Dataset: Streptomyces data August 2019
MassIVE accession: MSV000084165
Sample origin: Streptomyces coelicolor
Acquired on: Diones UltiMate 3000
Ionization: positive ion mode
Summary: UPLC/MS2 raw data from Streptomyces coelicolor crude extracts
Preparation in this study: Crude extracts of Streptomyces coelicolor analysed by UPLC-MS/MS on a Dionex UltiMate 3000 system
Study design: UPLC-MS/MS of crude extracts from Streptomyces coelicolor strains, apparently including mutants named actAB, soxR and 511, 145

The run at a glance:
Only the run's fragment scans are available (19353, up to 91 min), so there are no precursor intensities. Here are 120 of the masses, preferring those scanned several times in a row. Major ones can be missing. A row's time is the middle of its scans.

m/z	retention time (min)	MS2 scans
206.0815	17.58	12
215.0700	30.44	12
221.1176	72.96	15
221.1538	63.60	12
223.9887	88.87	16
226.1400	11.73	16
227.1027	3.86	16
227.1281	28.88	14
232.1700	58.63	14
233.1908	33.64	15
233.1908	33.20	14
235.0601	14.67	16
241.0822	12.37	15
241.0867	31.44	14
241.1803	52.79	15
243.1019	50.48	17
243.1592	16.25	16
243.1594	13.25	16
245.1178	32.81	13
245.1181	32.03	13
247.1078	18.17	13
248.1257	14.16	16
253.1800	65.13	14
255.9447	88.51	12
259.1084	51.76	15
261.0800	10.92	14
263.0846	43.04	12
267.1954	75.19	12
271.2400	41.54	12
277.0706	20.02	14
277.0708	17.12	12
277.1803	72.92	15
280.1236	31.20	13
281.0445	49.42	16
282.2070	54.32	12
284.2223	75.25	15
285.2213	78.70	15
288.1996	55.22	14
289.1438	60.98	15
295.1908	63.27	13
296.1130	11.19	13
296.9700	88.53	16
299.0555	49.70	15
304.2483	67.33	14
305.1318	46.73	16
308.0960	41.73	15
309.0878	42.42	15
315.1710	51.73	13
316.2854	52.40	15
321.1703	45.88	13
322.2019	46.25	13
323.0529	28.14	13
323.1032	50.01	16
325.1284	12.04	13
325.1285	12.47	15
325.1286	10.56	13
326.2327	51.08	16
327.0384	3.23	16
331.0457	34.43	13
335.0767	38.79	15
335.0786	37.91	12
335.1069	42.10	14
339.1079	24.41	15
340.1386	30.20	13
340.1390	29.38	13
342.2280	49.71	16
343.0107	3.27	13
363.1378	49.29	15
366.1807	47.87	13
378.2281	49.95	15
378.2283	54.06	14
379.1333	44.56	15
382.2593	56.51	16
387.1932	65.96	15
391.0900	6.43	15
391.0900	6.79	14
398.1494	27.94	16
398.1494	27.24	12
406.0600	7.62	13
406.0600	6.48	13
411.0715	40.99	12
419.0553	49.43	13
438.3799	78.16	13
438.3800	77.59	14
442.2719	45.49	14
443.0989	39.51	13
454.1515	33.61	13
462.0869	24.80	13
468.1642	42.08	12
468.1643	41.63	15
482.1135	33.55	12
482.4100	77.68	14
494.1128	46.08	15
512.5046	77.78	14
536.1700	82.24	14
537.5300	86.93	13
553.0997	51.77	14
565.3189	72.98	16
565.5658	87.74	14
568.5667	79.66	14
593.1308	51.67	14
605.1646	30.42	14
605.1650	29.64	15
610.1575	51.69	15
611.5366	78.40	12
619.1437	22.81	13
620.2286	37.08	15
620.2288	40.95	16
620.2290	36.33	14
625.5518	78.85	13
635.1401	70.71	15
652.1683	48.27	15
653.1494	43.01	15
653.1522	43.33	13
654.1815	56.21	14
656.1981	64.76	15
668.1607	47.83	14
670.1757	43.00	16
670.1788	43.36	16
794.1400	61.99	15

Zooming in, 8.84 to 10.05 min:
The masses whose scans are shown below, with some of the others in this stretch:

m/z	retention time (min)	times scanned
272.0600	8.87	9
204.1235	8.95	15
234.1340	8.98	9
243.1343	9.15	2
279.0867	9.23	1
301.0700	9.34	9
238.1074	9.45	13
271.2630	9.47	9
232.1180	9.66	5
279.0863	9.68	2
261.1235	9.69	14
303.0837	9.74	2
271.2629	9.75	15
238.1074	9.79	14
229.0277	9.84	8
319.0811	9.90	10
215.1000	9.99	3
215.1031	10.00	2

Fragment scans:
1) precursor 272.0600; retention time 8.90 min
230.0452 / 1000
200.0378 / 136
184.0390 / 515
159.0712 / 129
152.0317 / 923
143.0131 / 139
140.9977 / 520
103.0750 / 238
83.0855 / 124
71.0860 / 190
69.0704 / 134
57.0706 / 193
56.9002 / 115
By mass alone: 83.0855 C6H11+, 71.0860 C5H11+, 69.0704 C5H9+, 57.0706 C4H9+.

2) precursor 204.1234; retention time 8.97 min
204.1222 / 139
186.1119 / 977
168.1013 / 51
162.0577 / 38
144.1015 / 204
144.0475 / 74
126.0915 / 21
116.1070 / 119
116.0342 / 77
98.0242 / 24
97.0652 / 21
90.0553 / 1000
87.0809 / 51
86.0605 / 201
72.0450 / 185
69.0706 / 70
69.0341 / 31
Ion formula C9H18NO4+; adduct and structure open. Likely class: Carboxylic acids and derivatives.
Peak formulas, by exact mass:
  69.0706: C5H9+
  72.0450: C3H6NO+
  86.0605: C4H8NO+
  87.0809: C5H11O+
  90.0553: C3H8NO2+
  116.0342: C4H6NO3+ (loss of C5H12O)
  116.1070: C6H14NO+ (loss of C3H4O3)
  144.1015: C7H14NO2+ (loss of C2H4O2)
  168.1013: C9H14NO2+ (loss of 2 H2O)
  186.1119: C9H16NO3+ (loss of H2O)
  204.1222: C9H18NO4+ (precursor)

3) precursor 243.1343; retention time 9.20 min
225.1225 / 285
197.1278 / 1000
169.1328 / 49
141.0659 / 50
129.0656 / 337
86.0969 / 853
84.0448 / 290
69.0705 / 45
Likely formula C11H18N2O4 ([M+H]+, ion C11H19N2O4+). Likely class: Carboxylic acids and derivatives.
Structure candidates for C11H18N2O4 [M+H]+, most likely first:
  3-(5-butan-2-yl-3,6-dioxopiperazin-2-yl)propanoic acid, CCC(C)C1NC(=O)C(CCC(=O)O)NC1=O 7%
  PyroglutamylIsoleucine, CCC(C)C(NC(=O)C1CCC(=O)N1)C(=O)O 6%
  Pyroglutamylleucine, CC(C)CC(NC(=O)C1CCC(=O)N1)C(=O)O 5%
  not listed 82%
Peak formulas, by exact mass:
  69.0705: C5H9+
  84.0448: C4H6NO+
  86.0969: C5H12N+
  129.0656: C5H9N2O2+
  141.0659: C6H9N2O2+
  169.1328: C9H17N2O+ (loss of C2H2O3)
  197.1278: C10H17N2O2+ (loss of CH2O2)
  225.1225: C11H17N2O3+ (loss of H2O)

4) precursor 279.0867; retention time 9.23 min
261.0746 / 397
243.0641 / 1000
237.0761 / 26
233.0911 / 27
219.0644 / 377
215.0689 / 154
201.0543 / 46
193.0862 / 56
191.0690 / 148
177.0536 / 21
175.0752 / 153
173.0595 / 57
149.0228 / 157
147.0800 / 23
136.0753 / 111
Likely formula C14H14O6 ([M+H]+, ion C14H15O6+).
Peak formulas, by exact mass:
  149.0228: C8H5O3+
  173.0595: C11H9O2+
  175.0752: C11H11O2+
  191.0690: C11H11O3+ (loss of C3H4O3)
  193.0862: C11H13O3+ (loss of C3H2O3)
  201.0543: C12H9O3+ (loss of C2H6O3)
  215.0689: C13H11O3+ (loss of CH2O2 + H2O)
  219.0644: C12H11O4+ (loss of C2H4O2)
  243.0641: C14H11O4+ (loss of 2 H2O)
  261.0746: C14H13O5+ (loss of H2O)

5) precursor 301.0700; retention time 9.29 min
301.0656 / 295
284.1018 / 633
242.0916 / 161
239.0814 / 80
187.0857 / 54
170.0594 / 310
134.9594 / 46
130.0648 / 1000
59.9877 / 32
Best ion formula, uncertain: C14H14NaO6+. Another ion of the same compound would help confirm this. Some main peaks are unassigned, so the spectrum may be mixed.

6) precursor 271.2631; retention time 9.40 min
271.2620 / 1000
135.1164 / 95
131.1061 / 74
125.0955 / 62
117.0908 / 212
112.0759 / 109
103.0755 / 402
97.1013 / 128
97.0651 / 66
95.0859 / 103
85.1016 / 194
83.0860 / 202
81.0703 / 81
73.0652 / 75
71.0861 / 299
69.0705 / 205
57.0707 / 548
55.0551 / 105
By mass alone: 103.0755 C5H11O2+, 97.1013 C7H13+, 85.1016 C6H13+, 83.0860 C6H11+, 73.0652 C4H9O+, 71.0861 C5H11+, 69.0705 C5H9+, 57.0707 C4H9+, 55.0551 C4H7+.

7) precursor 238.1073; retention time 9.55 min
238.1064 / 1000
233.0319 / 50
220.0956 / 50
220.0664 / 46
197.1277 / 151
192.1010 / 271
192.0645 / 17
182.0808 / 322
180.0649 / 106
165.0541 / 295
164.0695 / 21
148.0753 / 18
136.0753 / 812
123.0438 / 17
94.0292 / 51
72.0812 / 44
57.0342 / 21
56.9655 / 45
Level 3: C12H15NO4 | [M+H]+ | CCC(=O)NC(Cc1ccc(O)cc1)C(=O)O or isomer.
Peak formulas, by exact mass:
  57.0342: C3H5O+
  94.0292: C5H4NO+
  123.0438: C7H7O2+
  136.0753: C8H10NO+
  164.0695: C9H10NO2+ (loss of C3H6O2)
  165.0541: C9H9O3+ (loss of C3H7NO)
  182.0808: C9H12NO3+ (loss of C3H4O)
  192.0645: C10H10NO3+ (loss of C2H6O)
  192.1010: C11H14NO2+ (loss of CH2O2)
  238.1064: C12H16NO4+ (precursor)

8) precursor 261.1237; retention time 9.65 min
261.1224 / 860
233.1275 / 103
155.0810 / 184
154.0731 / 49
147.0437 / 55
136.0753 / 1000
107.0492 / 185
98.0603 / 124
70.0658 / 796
cyclo(tyrosyl-prolyl), C14H16N2O3, [M+H]+, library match (level 2). SMILES O=C1C(Cc2ccc(O)cc2)N=C(O)C2CCCN12 A positional isomer or stereoisomer could give the same spectrum. (Carboxylic acids and derivatives).
Peak formulas, by exact mass:
  70.0658: C4H8N+ pyrrolinium (proline/pyrrolidine immonium)
  98.0603: C5H8NO+
  107.0492: C7H7O+ hydroxybenzyl
  136.0753: C8H10NO+ tyrosine immonium
  147.0437: C9H7O2+
  155.0810: C7H11N2O2+ (piece *C1N=C(O)C2CCCN2C1=O)
  233.1275: C13H17N2O2+ (loss of CO)
  261.1224: C14H17N2O3+ (precursor)

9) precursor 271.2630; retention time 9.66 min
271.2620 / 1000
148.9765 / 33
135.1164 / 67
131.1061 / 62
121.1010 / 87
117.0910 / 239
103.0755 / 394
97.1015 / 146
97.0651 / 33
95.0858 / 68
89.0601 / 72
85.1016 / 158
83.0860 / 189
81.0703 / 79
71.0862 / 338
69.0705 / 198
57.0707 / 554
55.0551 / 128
Likely formula C17H34O2 ([M+H]+, ion C17H35O2+). Likely class: Fatty Acyls.
Structure candidates for C17H34O2 [M+H]+, most likely first:
  Methyl hexadecanoate, CCCCCCCCCCCCCCCC(=O)OC 38%
  not listed 62%
Peak formulas, by exact mass:
  55.0551: C4H7+
  57.0707: C4H9+
  69.0705: C5H9+
  71.0862: C5H11+
  81.0703: C6H9+
  83.0860: C6H11+
  85.1016: C6H13+
  95.0858: C7H11+
  97.0651: C6H9O+
  97.1015: C7H13+
  103.0755: C5H11O2+
  117.0910: C6H13O2+
  121.1010: C9H13+
  131.1061: C7H15O2+
  135.1164: C10H15+
  271.2620: C17H35O2+ (precursor)

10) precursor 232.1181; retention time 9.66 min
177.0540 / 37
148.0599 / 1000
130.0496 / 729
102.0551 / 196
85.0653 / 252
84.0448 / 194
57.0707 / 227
Likely formula C10H17NO5 ([M+H]+, ion C10H18NO5+). Likely class: Carboxylic acids and derivatives.
Structure candidates for C10H17NO5 [M+H]+, most likely first:
  CC(C)CC(=O)NC(CCC(=O)O)C(=O)O 32%
  Glu-C5:0, CCCCC(=O)NC(CCC(=O)O)C(=O)O (in silico) 3%
  not listed 65%
Peak formulas, by exact mass:
  57.0707: C4H9+
  84.0448: C4H6NO+
  85.0653: C5H9O+
  102.0551: C4H8NO2+
  130.0496: C5H8NO3+
  148.0599: C5H10NO4+ (loss of C5H8O)

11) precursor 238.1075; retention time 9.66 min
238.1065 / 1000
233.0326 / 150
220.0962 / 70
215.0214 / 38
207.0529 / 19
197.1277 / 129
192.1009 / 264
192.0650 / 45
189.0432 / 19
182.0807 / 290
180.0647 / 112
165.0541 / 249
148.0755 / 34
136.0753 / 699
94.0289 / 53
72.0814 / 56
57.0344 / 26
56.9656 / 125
[M+H]+ of C12H15NO4; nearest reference c1cc(CC(NC(=O)CC)C(=O)O)ccc1O, or a close isomer.
Peak formulas, by exact mass:
  94.0289: C5H4NO+
  136.0753: C8H10NO+
  165.0541: C9H9O3+ (loss of C3H7NO)
  182.0807: C9H12NO3+ (loss of C3H4O)
  192.0650: C10H10NO3+ (loss of C2H6O)
  192.1009: C11H14NO2+ (loss of CH2O2)
  238.1065: C12H16NO4+ (precursor)

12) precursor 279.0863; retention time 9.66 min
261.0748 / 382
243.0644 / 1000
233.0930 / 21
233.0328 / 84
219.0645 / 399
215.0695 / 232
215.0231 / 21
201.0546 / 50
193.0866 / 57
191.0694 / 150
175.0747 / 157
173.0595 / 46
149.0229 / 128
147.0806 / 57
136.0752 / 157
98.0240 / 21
Likely formula C14H14O6 ([M+H]+, ion C14H15O6+).
Peak formulas, by exact mass:
  147.0806: C10H11O+
  149.0229: C8H5O3+
  173.0595: C11H9O2+
  175.0747: C11H11O2+
  191.0694: C11H11O3+ (loss of C3H4O3)
  193.0866: C11H13O3+ (loss of C3H2O3)
  201.0546: C12H9O3+ (loss of C2H6O3)
  215.0695: C13H11O3+ (loss of CH2O2 + H2O)
  219.0645: C12H11O4+ (loss of C2H4O2)
  243.0644: C14H11O4+ (loss of 2 H2O)
  261.0748: C14H13O5+ (loss of H2O)

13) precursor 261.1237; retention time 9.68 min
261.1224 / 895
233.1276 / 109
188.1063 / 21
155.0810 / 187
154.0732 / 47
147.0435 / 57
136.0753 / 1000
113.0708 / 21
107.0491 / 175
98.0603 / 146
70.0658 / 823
C14H16N2O3, seen as [M+H]+. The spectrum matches cyclo(tyrosyl-prolyl), O=C1C(Cc2ccc(O)cc2)N=C(O)C2CCCN12 (MSI level 2). Compound class: Organic acids and derivatives > Carboxylic acids and derivatives.
Peak formulas, by exact mass:
  70.0658: C4H8N+ pyrrolinium (proline/pyrrolidine immonium)
  98.0603: C5H8NO+
  107.0491: C7H7O+ hydroxybenzyl
  113.0708: C5H9N2O+
  136.0753: C8H10NO+ tyrosine immonium
  147.0435: C9H7O2+
  155.0810: C7H11N2O2+ (piece *C1N=C(O)C2CCCN2C1=O)
  188.1063: C12H14NO+ (loss of C2H3NO2)
  233.1276: C13H17N2O2+ (loss of CO)
  261.1224: C14H17N2O3+ (precursor)

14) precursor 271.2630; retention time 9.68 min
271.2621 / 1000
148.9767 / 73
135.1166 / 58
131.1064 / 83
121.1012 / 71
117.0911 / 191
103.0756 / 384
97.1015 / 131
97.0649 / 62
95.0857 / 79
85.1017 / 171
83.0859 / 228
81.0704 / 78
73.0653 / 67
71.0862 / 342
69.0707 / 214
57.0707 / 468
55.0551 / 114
Likely formula C17H34O2 ([M+H]+, ion C17H35O2+). Likely class: Fatty Acyls.
Structure candidates for C17H34O2 [M+H]+, most likely first:
  Methyl hexadecanoate, CCCCCCCCCCCCCCCC(=O)OC 38%
  not listed 62%
Peak formulas, by exact mass:
  55.0551: C4H7+
  57.0707: C4H9+
  69.0707: C5H9+
  71.0862: C5H11+
  73.0653: C4H9O+
  81.0704: C6H9+
  83.0859: C6H11+
  85.1017: C6H13+
  95.0857: C7H11+
  97.0649: C6H9O+
  97.1015: C7H13+
  103.0756: C5H11O2+
  117.0911: C6H13O2+
  121.1012: C9H13+
  131.1064: C7H15O2+
  135.1166: C10H15+
  271.2621: C17H35O2+ (precursor)

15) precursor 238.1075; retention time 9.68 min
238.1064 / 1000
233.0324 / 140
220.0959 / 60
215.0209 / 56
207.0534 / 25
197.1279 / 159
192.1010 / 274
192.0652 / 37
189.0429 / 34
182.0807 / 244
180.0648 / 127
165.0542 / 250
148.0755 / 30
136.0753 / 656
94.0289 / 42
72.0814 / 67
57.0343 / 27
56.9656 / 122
[M+H]+ of C12H15NO4; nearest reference CCC(=O)NC(Cc1ccc(O)cc1)C(=O)O, or a close isomer.
Peak formulas, by exact mass:
  57.0343: C3H5O+
  94.0289: C5H4NO+
  136.0753: C8H10NO+
  165.0542: C9H9O3+ (loss of C3H7NO)
  182.0807: C9H12NO3+ (loss of C3H4O)
  192.0652: C10H10NO3+ (loss of C2H6O)
  192.1010: C11H14NO2+ (loss of CH2O2)
  238.1064: C12H16NO4+ (precursor)

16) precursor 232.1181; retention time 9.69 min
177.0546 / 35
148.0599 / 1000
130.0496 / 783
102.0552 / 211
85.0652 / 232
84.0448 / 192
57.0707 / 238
Likely formula C10H17NO5 ([M+H]+, ion C10H18NO5+). Likely class: Carboxylic acids and derivatives.
Structure candidates for C10H17NO5 [M+H]+, most likely first:
  CC(C)CC(=O)NC(CCC(=O)O)C(=O)O 32%
  Glu-C5:0, CCCCC(=O)NC(CCC(=O)O)C(=O)O (in silico) 3%
  not listed 65%
Peak formulas, by exact mass:
  57.0707: C4H9+
  84.0448: C4H6NO+
  85.0652: C5H9O+
  102.0552: C4H8NO2+
  130.0496: C5H8NO3+
  148.0599: C5H10NO4+ (loss of C5H8O)

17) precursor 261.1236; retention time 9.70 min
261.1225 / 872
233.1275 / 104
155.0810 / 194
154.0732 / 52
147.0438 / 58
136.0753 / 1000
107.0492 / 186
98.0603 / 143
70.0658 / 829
C14H16N2O3, seen as [M+H]+. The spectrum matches cyclo(tyrosyl-prolyl), O=C1C(Cc2ccc(O)cc2)N=C(O)C2CCCN12 (MSI level 2). Stereochemistry is not determined. (Organic acids and derivatives / Carboxylic acids and derivatives).
Peak formulas, by exact mass:
  70.0658: C4H8N+ pyrrolinium (proline/pyrrolidine immonium)
  98.0603: C5H8NO+
  107.0492: C7H7O+ hydroxybenzyl
  136.0753: C8H10NO+ tyrosine immonium
  147.0438: C9H7O2+
  155.0810: C7H11N2O2+ (piece *C1N=C(O)C2CCCN2C1=O)
  233.1275: C13H17N2O2+ (loss of CO)
  261.1225: C14H17N2O3+ (precursor)

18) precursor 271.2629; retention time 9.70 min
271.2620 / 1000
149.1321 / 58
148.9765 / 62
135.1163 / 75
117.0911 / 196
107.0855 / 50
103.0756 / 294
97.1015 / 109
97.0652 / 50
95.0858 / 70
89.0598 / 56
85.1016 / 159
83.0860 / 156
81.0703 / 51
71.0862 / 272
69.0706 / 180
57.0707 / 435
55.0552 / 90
Likely formula C17H34O2 ([M+H]+, ion C17H35O2+). Likely class: Fatty Acyls.
Structure candidates for C17H34O2 [M+H]+, most likely first:
  Methyl hexadecanoate, CCCCCCCCCCCCCCCC(=O)OC 38%
  not listed 62%
Peak formulas, by exact mass:
  57.0707: C4H9+
  69.0706: C5H9+
  71.0862: C5H11+
  81.0703: C6H9+
  83.0860: C6H11+
  85.1016: C6H13+
  95.0858: C7H11+
  97.0652: C6H9O+
  97.1015: C7H13+
  103.0756: C5H11O2+
  107.0855: C8H11+
  117.0911: C6H13O2+
  135.1163: C10H15+
  149.1321: C11H17+
  271.2620: C17H35O2+ (precursor)

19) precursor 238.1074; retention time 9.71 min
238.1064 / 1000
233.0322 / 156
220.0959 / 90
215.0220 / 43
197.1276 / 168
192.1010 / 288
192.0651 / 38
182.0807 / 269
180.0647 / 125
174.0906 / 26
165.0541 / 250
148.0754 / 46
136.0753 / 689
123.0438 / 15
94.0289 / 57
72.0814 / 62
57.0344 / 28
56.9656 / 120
Level 3: C12H15NO4 | [M+H]+ | CCC(=O)NC(Cc1ccc(O)cc1)C(=O)O or isomer.
Peak formulas, by exact mass:
  57.0344: C3H5O+
  94.0289: C5H4NO+
  123.0438: C7H7O2+
  136.0753: C8H10NO+
  165.0541: C9H9O3+ (loss of C3H7NO)
  182.0807: C9H12NO3+ (loss of C3H4O)
  192.0651: C10H10NO3+ (loss of C2H6O)
  192.1010: C11H14NO2+ (loss of CH2O2)
  238.1064: C12H16NO4+ (precursor)

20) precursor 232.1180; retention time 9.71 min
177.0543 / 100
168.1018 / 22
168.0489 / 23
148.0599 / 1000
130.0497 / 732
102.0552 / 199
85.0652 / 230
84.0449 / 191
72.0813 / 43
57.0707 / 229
Likely formula C10H17NO5 ([M+H]+, ion C10H18NO5+). Likely class: Carboxylic acids and derivatives.
Structure candidates for C10H17NO5 [M+H]+, most likely first:
  CC(C)CC(=O)NC(CCC(=O)O)C(=O)O 32%
  Glu-C5:0, CCCCC(=O)NC(CCC(=O)O)C(=O)O (in silico) 3%
  not listed 65%
Peak formulas, by exact mass:
  57.0707: C4H9+
  72.0813: C4H10N+
  84.0449: C4H6NO+
  85.0652: C5H9O+
  102.0552: C4H8NO2+
  130.0497: C5H8NO3+
  148.0599: C5H10NO4+ (loss of C5H8O)

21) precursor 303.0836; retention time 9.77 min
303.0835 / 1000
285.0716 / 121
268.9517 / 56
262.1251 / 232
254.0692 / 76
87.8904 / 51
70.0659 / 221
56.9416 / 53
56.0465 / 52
Losses from the precursor: H2O to 285.0716. By mass alone: 70.0659 C4H8N+.

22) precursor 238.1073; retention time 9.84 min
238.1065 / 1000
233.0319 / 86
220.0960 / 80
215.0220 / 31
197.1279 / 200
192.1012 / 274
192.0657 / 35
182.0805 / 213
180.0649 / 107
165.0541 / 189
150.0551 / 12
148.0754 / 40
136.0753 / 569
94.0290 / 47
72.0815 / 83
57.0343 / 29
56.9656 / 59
Likely formula C12H15NO4 ([M+H]+, ion C12H16NO4+). Likely class: Carboxylic acids and derivatives.
Structure candidates for C12H15NO4 [M+H]+, most likely first:
  3-(4-hydroxyphenyl)-2-(propanoylamino)propanoic acid, CCC(=O)NC(Cc1ccc(O)cc1)C(=O)O 20%
  not listed 80%
Peak formulas, by exact mass:
  57.0343: C3H5O+
  72.0815: C4H10N+
  94.0290: C5H4NO+
  136.0753: C8H10NO+
  148.0754: C9H10NO+ (loss of C3H6O3)
  165.0541: C9H9O3+ (loss of C3H7NO)
  180.0649: C9H10NO3+ (loss of C3H6O)
  182.0805: C9H12NO3+ (loss of C3H4O)
  192.0657: C10H10NO3+ (loss of C2H6O)
  192.1012: C11H14NO2+ (loss of CH2O2)
  220.0960: C12H14NO3+ (loss of H2O)
  238.1065: C12H16NO4+ (precursor)

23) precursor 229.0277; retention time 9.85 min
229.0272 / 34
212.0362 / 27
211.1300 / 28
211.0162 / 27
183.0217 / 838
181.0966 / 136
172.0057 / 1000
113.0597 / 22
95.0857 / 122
Likely formula C8H8N2O4S ([M+H]+, ion C8H9N2O4S+). Likely class: Carboxylic acids and derivatives.
Structure candidates for C8H8N2O4S [M+H]+, most likely first:
  CC(=O)c1nc(C(=O)NCC(=O)O)cs1 (in silico) 20%
  not listed 80%
Peak formulas, by exact mass:
  172.0057: C6H6NO3S+ (loss of C2H3NO)
  183.0217: C7H7N2O2S+ (loss of CH2O2)
  229.0272: C8H9N2O4S+ (precursor)

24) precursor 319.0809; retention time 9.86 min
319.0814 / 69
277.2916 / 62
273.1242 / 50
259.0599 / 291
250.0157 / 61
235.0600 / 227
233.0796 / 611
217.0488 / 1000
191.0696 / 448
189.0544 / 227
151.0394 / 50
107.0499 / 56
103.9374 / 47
Likely formula C16H14O7 ([M+H]+, ion C16H15O7+). Likely class: Benzopyrans.
Structure candidates for C16H14O7 [M+H]+, most likely first:
  SEK-4b, Cc1cc(O)cc2c1C(=O)CC(O)(Cc1cc(O)cc(=O)o1)O2 19%
  CC1(O)CC(=O)c2c(Cc3cc(O)cc(=O)o3)cc(O)cc2O1 12%
  Cc1cc(O)cc2oc(CC(=O)CC(=O)CC(=O)O)cc(=O)c12 10%
  not listed 59%
Peak formulas, by exact mass:
  107.0499: C7H7O+
  151.0394: C8H7O3+
  189.0544: C11H9O3+
  191.0696: C11H11O3+
  217.0488: C12H9O4+
  233.0796: C13H13O4+ (loss of C3H2O3)
  235.0600: C12H11O5+ (loss of C4H4O2)
  259.0599: C14H11O5+ (loss of C2H4O2)
  319.0814: C16H15O7+ (precursor)

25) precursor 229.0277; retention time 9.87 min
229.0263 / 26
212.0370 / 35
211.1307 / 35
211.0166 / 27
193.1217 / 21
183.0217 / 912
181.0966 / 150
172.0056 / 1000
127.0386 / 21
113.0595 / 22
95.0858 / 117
Likely formula C8H8N2O4S ([M+H]+, ion C8H9N2O4S+). Likely class: Carboxylic acids and derivatives.
Structure candidates for C8H8N2O4S [M+H]+, most likely first:
  CC(=O)c1nc(C(=O)NCC(=O)O)cs1 (in silico) 20%
  not listed 80%
Peak formulas, by exact mass:
  172.0056: C6H6NO3S+ (loss of C2H3NO)
  183.0217: C7H7N2O2S+ (loss of CH2O2)
  229.0263: C8H9N2O4S+ (precursor)

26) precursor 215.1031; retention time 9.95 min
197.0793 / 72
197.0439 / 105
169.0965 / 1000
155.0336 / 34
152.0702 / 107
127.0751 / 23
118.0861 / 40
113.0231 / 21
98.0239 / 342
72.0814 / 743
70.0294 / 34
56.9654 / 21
Likely formula C9H14N2O4 ([M+H]+, ion C9H15N2O4+). Likely class: Carboxylic acids and derivatives.
Structure candidates for C9H14N2O4 [M+H]+, most likely first:
  CC(C)C(NC(=O)C=CC(N)=O)C(=O)O (in silico) 14%
  CC(C)C(N=C(N)C=CC(=O)O)C(=O)O 7%
  not listed 79%
Peak formulas, by exact mass:
  72.0814: C4H10N+
  98.0239: C4H4NO2+
  118.0861: C5H12NO2+ (loss of C4H3NO2)
  152.0702: C8H10NO2+ (loss of CH5NO2)
  169.0965: C8H13N2O2+ (loss of CH2O2)

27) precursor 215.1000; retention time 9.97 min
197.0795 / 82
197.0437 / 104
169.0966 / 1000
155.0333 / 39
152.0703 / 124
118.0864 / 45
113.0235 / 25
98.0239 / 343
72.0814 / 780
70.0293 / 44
By mass alone: 72.0814 C4H10N+.

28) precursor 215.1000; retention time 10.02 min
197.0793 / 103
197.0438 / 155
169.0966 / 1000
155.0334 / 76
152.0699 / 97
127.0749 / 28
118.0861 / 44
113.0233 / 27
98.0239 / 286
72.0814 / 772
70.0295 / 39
By mass alone: 72.0814 C4H10N+.

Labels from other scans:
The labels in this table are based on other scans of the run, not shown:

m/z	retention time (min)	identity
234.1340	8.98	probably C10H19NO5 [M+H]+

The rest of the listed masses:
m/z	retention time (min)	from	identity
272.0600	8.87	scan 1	unlabelled
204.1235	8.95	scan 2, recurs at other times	C9H18NO4+ (perhaps background, or a peak's tail)
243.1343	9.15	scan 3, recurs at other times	probably C11H18N2O4 [M+H]+ (perhaps background, or a peak's tail)
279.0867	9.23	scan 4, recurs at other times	probably C14H14O6 [M+H]+ (perhaps background, or a peak's tail)
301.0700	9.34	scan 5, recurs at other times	tentatively C14H14NaO6+ (the spectrum may be mixed) (perhaps background, or a peak's tail)
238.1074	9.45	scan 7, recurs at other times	tentatively CCC(=O)NC(Cc1ccc(O)cc1)C(=O)O or an isomer, C12H15NO4 [M+H]+ (perhaps background, or a peak's tail)
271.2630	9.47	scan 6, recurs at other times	unlabelled (perhaps background, or a peak's tail)
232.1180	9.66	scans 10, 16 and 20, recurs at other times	probably C10H17NO5 [M+H]+ (perhaps background, or a peak's tail)
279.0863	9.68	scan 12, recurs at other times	probably C14H14O6 [M+H]+ (perhaps background, or a peak's tail)
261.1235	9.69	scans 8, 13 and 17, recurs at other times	putatively cyclo(tyrosyl-prolyl), C14H16N2O3 [M+H]+ (perhaps background, or a peak's tail)
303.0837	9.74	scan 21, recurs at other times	unlabelled (perhaps background, or a peak's tail)
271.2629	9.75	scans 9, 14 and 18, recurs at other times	probably C17H34O2 [M+H]+ (perhaps background, or a peak's tail)
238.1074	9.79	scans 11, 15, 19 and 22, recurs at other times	tentatively CCC(=O)NC(Cc1ccc(O)cc1)C(=O)O or an isomer, C12H15NO4 [M+H]+ (perhaps background, or a peak's tail)
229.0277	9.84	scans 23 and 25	probably C8H8N2O4S [M+H]+
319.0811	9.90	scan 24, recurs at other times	probably C16H14O7 [M+H]+ (perhaps background, or a peak's tail)
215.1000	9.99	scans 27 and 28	unlabelled
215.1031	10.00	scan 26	probably C9H14N2O4 [M+H]+